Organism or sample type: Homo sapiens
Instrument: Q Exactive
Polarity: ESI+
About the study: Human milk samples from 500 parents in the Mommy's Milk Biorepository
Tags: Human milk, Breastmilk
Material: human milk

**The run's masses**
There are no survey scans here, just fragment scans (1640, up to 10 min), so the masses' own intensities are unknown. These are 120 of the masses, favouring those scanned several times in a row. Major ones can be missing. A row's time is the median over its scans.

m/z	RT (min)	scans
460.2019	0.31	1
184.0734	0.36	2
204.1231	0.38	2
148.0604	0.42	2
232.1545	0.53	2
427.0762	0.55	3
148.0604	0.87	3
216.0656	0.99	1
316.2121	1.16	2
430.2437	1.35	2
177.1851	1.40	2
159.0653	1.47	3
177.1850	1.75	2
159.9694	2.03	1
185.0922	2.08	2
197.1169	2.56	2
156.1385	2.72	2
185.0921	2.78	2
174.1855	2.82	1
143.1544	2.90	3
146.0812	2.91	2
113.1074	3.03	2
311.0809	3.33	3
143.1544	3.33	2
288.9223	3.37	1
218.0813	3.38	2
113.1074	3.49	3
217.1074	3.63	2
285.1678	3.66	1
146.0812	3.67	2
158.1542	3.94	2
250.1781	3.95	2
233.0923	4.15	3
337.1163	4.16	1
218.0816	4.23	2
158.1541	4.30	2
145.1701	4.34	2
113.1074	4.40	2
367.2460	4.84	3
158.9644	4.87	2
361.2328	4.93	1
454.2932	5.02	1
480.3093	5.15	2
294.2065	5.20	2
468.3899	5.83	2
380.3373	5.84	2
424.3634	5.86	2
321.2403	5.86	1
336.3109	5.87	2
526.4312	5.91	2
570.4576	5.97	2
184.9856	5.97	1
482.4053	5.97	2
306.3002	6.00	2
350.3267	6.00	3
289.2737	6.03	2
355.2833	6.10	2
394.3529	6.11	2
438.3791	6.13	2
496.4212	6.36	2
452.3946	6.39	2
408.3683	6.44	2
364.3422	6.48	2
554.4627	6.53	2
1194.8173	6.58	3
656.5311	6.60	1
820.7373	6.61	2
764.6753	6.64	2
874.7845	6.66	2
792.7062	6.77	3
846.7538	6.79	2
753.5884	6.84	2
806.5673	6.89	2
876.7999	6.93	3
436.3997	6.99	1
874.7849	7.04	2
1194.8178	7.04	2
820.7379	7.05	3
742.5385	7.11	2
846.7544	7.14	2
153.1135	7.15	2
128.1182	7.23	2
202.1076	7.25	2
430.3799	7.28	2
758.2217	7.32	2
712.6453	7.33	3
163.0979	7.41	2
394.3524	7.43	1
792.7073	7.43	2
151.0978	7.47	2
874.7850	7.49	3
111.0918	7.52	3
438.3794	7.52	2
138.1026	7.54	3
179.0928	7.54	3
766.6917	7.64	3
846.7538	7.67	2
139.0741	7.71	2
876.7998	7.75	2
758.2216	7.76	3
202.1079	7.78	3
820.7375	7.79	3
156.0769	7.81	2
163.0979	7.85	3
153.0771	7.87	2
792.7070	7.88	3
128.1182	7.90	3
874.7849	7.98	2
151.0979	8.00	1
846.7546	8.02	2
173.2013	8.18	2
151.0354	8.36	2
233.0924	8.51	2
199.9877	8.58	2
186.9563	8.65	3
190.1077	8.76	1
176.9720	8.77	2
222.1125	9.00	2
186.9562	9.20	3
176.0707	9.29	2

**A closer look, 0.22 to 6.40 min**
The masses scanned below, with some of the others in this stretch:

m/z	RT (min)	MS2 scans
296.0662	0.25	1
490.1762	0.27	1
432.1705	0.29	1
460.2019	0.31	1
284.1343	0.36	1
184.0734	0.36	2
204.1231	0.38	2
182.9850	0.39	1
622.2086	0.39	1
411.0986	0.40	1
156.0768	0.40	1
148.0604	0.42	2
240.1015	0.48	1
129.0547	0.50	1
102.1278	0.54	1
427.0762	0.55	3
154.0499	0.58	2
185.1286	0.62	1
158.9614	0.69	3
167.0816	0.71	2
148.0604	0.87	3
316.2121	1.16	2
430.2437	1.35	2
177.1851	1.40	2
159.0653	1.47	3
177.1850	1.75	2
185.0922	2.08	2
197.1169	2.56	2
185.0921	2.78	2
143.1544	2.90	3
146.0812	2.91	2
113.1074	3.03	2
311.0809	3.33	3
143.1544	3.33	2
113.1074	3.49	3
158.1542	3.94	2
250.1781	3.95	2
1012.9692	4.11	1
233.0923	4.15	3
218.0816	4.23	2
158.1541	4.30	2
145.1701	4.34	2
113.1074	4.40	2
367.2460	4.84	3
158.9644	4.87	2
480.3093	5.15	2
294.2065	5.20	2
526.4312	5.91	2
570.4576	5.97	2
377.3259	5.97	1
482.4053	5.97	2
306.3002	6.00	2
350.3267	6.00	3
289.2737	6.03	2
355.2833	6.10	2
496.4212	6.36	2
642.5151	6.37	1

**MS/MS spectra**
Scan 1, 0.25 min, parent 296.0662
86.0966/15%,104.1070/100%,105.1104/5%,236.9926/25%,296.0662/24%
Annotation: [M+K]+ of C8H20NO6P, probably Glycero-3-phosphocholine, C[N+](C)(C)CCOP(=O)([O-])OCC(O)CO. Confidence 0.87.
Chance of each structure for C8H20NO6P [M+K]+: Glycero-3-phosphocholine, C[N+](C)(C)CCOP(=O)([O-])OCC(O)CO (0.87) | not listed (0.13)
Annotated peaks: 86.0966: C5H12N+ | 104.1070: C5H14NO+ choline | 236.9926: C5H11KO6P+ (piece *CCOP(=O)([O-])OCC(O)CO) | 296.0662: C8H20KNO6P+ (precursor)

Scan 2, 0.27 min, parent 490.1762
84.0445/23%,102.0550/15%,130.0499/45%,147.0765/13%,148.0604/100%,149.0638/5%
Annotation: Reads as magnesium adduct ion (MgC17H30N4O11+). Confidence 0.56.

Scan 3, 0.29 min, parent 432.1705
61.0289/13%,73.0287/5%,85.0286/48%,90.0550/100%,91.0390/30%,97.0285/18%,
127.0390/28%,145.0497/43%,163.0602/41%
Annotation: Tentative composition C15H30NO13+. Confidence 0.58.
Annotated peaks: 61.0289: C2H5O2+ | 73.0287: C3H5O2+ | 85.0286: C4H5O2+ | 91.0390: C3H7O3+ | 97.0285: C5H5O2+ | 127.0390: C6H7O3+ | 145.0497: C6H9O4+ | 163.0602: C6H11O5+

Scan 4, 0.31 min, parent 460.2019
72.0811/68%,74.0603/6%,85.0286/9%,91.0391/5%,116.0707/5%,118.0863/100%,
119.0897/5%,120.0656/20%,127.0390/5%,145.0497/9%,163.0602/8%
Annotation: Small ions: 163.0602 C6H11O5+, 145.0497 C6H9O4+, 120.0656 C4H10NO3+, 118.0863 C5H12NO2+, 85.0286 C4H5O2+, 74.0603 C3H8NO+, 72.0811 C4H10N+. Tentative formulas, best first: C17H34NO13+, score 0.39. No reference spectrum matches.

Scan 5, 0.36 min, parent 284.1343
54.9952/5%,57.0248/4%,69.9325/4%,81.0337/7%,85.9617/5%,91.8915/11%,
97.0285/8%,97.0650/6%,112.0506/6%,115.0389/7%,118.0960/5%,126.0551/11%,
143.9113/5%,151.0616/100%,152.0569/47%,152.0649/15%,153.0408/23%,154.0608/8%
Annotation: Small ions: 154.0608 C6H8N3O2+, 151.0616 C6H7N4O+, 112.0506 C4H6N3O+, 81.0337 C5H5O+. Formula: undetermined. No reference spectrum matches.

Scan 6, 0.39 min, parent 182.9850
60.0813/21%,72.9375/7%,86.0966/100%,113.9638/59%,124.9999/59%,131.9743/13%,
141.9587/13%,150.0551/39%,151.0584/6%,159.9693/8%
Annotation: Reads as iron adduct ion (FeC5H7N2O2+). This scan alone may not settle the call. Confidence 0.71.

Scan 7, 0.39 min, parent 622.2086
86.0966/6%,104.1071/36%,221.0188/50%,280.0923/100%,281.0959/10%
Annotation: Small ions: 104.1071 C5H14NO+, 86.0966 C5H12N+. Often a marker: 104.1071 (choline); isomers are possible. Formula: undetermined. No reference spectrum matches.

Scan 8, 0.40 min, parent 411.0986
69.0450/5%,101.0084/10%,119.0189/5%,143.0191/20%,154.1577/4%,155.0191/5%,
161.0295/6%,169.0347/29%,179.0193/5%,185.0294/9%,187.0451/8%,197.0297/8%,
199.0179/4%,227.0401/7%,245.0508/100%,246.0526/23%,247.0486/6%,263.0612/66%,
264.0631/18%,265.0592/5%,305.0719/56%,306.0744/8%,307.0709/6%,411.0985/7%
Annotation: Tentative formulas, best first: C19H20N2NaO5S+, score 0.14. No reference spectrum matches.

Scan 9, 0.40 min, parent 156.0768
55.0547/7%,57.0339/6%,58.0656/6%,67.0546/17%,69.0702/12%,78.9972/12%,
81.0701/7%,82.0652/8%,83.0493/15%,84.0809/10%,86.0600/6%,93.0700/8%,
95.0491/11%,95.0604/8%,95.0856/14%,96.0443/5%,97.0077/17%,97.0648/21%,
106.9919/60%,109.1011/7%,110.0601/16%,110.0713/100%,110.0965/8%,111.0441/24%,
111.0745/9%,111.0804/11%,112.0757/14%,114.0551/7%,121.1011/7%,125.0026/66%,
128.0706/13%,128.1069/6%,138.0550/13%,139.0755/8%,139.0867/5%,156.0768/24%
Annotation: [M+H]+ of C6H9N3O2; best candidate, uncertain: histidine, NC(Cc1c[nH]cn1)C(=O)O.

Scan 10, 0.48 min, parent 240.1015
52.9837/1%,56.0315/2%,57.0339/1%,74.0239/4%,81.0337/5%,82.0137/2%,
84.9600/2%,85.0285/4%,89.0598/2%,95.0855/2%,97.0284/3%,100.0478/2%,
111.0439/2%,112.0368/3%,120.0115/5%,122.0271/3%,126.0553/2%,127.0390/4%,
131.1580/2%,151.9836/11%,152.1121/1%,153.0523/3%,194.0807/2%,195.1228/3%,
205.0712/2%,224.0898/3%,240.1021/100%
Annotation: Small ions: 126.0553 C6H8NO2+, 97.0284 C5H5O2+, 89.0598 C4H9O2+, 85.0285 C4H5O2+, 81.0337 C5H5O+, 74.0239 C2H4NO2+, 57.0339 C3H5O+. Often a marker: 89.0598 (polyethylene glycol unit); isomers are possible. Formula: undetermined. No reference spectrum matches.

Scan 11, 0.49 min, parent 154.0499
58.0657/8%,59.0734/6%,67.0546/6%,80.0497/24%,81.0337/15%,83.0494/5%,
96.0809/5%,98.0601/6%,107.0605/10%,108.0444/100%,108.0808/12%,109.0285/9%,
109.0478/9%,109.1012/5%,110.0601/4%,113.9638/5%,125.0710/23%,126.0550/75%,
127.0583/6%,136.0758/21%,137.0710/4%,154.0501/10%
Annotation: Likely formula C7H7NO3 ([M+H]+, ion C7H8NO3+). Confidence 0.81.
Annotated peaks: 67.0546: C5H7+ (loss of C2HNO3) | 80.0497: C5H6N+ (loss of C2H2O3) | 81.0337: C5H5O+ (loss of C2H3NO2) | 83.0494: C5H7O+ (loss of C2HNO2) | 98.0601: C5H8NO+ (loss of C2O2) | 108.0444: C6H6NO+ (loss of CH2O2) | 109.0285: C6H5O2+ (loss of CH3NO) | 110.0601: C6H8NO+ (loss of CO2) | 126.0550: C6H8NO2+ (loss of CO) | 154.0501: C7H8NO3+ (precursor)

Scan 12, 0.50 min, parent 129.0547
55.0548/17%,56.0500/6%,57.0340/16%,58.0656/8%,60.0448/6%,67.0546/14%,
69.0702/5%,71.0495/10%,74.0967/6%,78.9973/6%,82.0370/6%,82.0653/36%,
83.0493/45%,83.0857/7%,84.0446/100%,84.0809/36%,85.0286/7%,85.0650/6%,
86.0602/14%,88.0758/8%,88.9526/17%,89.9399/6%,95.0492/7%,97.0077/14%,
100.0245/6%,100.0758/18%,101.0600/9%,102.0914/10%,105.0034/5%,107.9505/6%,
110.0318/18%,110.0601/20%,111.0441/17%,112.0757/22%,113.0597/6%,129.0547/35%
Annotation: Losses from the precursor: H2O to 111.0441, CH2O2 to 83.0493, C2H2O3 to 55.0548. Small ions: 113.0597 C6H9O2+, 111.0441 C6H7O2+, 101.0600 C5H9O2+, 95.0492 C6H7O+, 85.0650 C5H9O+, 85.0286 C4H5O2+, 84.0446 C4H6NO+, 83.0493 C5H7O+, 71.0495 C4H7O+, 67.0546 C5H7+, 60.0448 C2H6NO+. Often a marker: 84.0446 (glutamate or glutamine fragment); isomers are possible. Formula: undetermined. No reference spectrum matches.

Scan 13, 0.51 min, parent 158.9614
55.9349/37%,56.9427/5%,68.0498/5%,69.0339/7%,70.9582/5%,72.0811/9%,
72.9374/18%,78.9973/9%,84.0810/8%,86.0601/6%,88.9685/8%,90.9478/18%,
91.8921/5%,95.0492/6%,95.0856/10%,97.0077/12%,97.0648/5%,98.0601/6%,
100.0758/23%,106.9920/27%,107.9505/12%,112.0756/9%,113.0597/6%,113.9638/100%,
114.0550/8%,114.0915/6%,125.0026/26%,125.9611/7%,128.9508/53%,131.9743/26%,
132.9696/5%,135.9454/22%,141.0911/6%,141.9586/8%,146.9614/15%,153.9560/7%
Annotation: Reads as salt cluster ion. Confidence 0.80.

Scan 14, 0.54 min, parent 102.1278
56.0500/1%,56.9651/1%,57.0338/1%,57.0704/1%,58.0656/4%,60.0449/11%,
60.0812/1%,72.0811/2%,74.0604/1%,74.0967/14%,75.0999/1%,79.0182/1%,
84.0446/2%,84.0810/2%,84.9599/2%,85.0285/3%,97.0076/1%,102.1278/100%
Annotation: Likely formula C6H15N ([M+H]+, ion C6H16N+).

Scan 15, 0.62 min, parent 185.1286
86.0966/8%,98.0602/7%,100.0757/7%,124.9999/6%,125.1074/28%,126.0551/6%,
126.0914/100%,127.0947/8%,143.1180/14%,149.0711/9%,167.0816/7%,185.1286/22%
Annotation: Likely formula C9H16N2O2 ([M+H]+, ion C9H17N2O2+). Confidence 0.86.
Chance of each structure for C9H16N2O2 [M+H]+: N-[3-(2-oxopyrrolidin-1-yl)propyl]acetamide, CC(=O)NCCCN1CCCC1=O (0.44) | not listed (0.56)
Annotated peaks: 86.0966: C5H12N+ (loss of C4H5NO2) | 98.0602: C5H8NO+ (loss of C4H9NO) | 100.0757: C5H10NO+ (loss of C4H7NO) | 125.1074: C7H13N2+ (loss of C2H4O2) | 126.0551: C6H8NO2+ (loss of C3H9N) | 126.0914: C7H12NO+ (loss of C2H5NO) | 143.1180: C7H15N2O+ (loss of C2H2O) | 185.1286: C9H17N2O2+ (precursor)

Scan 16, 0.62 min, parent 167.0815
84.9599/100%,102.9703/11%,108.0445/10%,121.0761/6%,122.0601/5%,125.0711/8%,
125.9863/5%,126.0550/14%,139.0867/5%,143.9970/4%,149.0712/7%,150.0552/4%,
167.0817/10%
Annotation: Likely formula C8H10N2O2 ([M+H]+, ion C8H11N2O2+). Some main peaks are unassigned, so the spectrum may be mixed.

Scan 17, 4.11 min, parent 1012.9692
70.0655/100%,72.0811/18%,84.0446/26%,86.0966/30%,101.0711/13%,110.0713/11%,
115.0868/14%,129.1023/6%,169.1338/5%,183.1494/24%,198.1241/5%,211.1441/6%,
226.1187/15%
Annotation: Small ions: 169.1338 C9H17N2O+, 129.1023 C6H13N2O+, 115.0868 C5H11N2O+, 110.0713 C5H8N3+, 101.0711 C4H9N2O+, 86.0966 C5H12N+, 84.0446 C4H6NO+, 72.0811 C4H10N+, 70.0655 C4H8N+. Often a marker: 86.0966 (leucine or isoleucine immonium), 84.0446 (glutamate or glutamine fragment), 70.0655 (proline immonium); isomers are possible. Formula: undetermined. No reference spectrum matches.

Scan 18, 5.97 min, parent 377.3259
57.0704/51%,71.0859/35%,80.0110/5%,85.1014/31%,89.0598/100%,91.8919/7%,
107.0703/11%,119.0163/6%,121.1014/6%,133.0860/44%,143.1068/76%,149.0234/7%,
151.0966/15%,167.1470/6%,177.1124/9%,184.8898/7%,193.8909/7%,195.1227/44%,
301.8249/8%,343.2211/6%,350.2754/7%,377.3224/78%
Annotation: Small ions: 151.0966 C6H15O4+, 143.1068 C8H15O2+, 133.0860 C6H13O3+, 121.1014 C9H13+, 107.0703 C4H11O3+, 89.0598 C4H9O2+, 85.1014 C6H13+, 71.0859 C5H11+. Often a marker: 133.0860 (polyethylene glycol unit), 89.0598 (polyethylene glycol unit); isomers are possible. Formula: undetermined. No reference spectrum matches.

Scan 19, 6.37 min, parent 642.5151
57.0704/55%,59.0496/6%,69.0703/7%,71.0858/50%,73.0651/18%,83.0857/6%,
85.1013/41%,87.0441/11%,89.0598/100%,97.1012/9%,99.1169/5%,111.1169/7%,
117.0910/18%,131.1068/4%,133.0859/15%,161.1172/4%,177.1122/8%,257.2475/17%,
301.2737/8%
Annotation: Likely formula C33H68O10 ([M+NH4]+, ion C33H72NO10+). Confidence 0.96.
Chance of each structure for C33H68O10 [M+NH4]+: CCCCCCCCCCCCOCC(C)OCC(C)OCC(C)OCCOCCOCCOCCOCCOCCO (0.15) | CCCCCCCCCCCCCOCC(C)OCC(C)OCCOCCOCCOCCOCCOCCOCCO (0.06) | not listed (0.79)
Annotated peaks: 57.0704: C4H9+ | 59.0496: C3H7O+ | 69.0703: C5H9+ | 71.0858: C5H11+ | 73.0651: C4H9O+ | 83.0857: C6H11+ | 85.1013: C6H13+ | 87.0441: C4H7O2+ | 89.0598: C4H9O2+ | 97.1012: C7H13+ | 99.1169: C7H15+ | 111.1169: C8H15+ | 117.0910: C6H13O2+ | 131.1068: C7H15O2+ | 133.0859: C6H13O3+ | 161.1172: C8H17O3+ | 177.1122: C8H17O4+ | 257.2475: C16H33O2+ | 301.2737: C18H37O3+

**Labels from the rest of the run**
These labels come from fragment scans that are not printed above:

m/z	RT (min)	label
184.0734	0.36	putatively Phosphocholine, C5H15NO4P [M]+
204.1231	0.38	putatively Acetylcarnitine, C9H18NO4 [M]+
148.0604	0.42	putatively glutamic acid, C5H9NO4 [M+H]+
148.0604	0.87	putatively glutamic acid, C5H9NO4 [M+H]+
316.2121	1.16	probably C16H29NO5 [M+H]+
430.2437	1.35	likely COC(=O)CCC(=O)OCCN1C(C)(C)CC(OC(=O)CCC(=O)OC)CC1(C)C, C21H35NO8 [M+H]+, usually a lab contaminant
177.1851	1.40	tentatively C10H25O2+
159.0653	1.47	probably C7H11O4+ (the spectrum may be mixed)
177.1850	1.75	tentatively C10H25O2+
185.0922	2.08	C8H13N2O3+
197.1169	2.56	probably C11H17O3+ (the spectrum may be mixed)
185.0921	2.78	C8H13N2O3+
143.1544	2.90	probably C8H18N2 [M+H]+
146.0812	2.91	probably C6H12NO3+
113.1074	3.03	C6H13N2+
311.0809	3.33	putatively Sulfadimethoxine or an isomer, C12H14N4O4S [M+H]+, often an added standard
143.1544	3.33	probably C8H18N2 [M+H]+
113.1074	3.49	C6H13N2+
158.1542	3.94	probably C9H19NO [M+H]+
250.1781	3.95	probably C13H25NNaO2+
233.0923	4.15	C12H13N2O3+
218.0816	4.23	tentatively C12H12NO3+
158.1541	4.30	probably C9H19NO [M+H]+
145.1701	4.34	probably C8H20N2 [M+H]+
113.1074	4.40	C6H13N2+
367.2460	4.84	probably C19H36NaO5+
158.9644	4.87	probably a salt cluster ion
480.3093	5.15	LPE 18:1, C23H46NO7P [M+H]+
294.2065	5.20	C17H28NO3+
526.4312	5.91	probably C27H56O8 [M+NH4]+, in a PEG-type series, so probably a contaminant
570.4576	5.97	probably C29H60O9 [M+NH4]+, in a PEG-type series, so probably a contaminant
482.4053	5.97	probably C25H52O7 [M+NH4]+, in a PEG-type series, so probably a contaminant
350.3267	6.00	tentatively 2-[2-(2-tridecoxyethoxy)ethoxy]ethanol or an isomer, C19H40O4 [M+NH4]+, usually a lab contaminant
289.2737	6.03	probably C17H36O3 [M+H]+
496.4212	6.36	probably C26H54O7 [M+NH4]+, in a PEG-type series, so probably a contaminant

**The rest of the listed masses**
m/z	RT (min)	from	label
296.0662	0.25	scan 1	likely Glycero-3-phosphocholine, C8H20NO6P [M+K]+
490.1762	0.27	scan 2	probably a magnesium adduct ion
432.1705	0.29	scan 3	tentatively C15H30NO13+
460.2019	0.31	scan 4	no label
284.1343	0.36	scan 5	no label
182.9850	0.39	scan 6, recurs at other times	probably an iron adduct ion (perhaps background, or a peak's tail)
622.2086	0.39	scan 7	no label
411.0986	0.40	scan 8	no label
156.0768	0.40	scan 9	tentatively histidine, C6H9N3O2 [M+H]+
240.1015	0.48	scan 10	no label
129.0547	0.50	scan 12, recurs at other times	no label (perhaps background, or a peak's tail)
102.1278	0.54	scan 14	probably C6H15N [M+H]+
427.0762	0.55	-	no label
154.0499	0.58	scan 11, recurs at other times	probably C7H7NO3 [M+H]+ (perhaps background, or a peak's tail)
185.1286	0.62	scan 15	probably C9H16N2O2 [M+H]+
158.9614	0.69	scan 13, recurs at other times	probably a salt cluster ion (perhaps background, or a peak's tail)
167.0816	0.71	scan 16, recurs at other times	probably C8H10N2O2 [M+H]+ (the spectrum may be mixed) (perhaps background, or a peak's tail)
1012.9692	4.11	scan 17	no label
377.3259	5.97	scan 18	no label
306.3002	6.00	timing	probably [M+NH4]+ of the molecule that gives 289.2737 (C17H36O3)
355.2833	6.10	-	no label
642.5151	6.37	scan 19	probably C33H68O10 [M+NH4]+, in a PEG-type series, so probably a contaminant

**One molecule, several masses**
- At 6.03 min, 2 masses probably come from one molecule, C17H36O3: 289.2737 [M+H]+ and 306.3002 [M+NH4]+.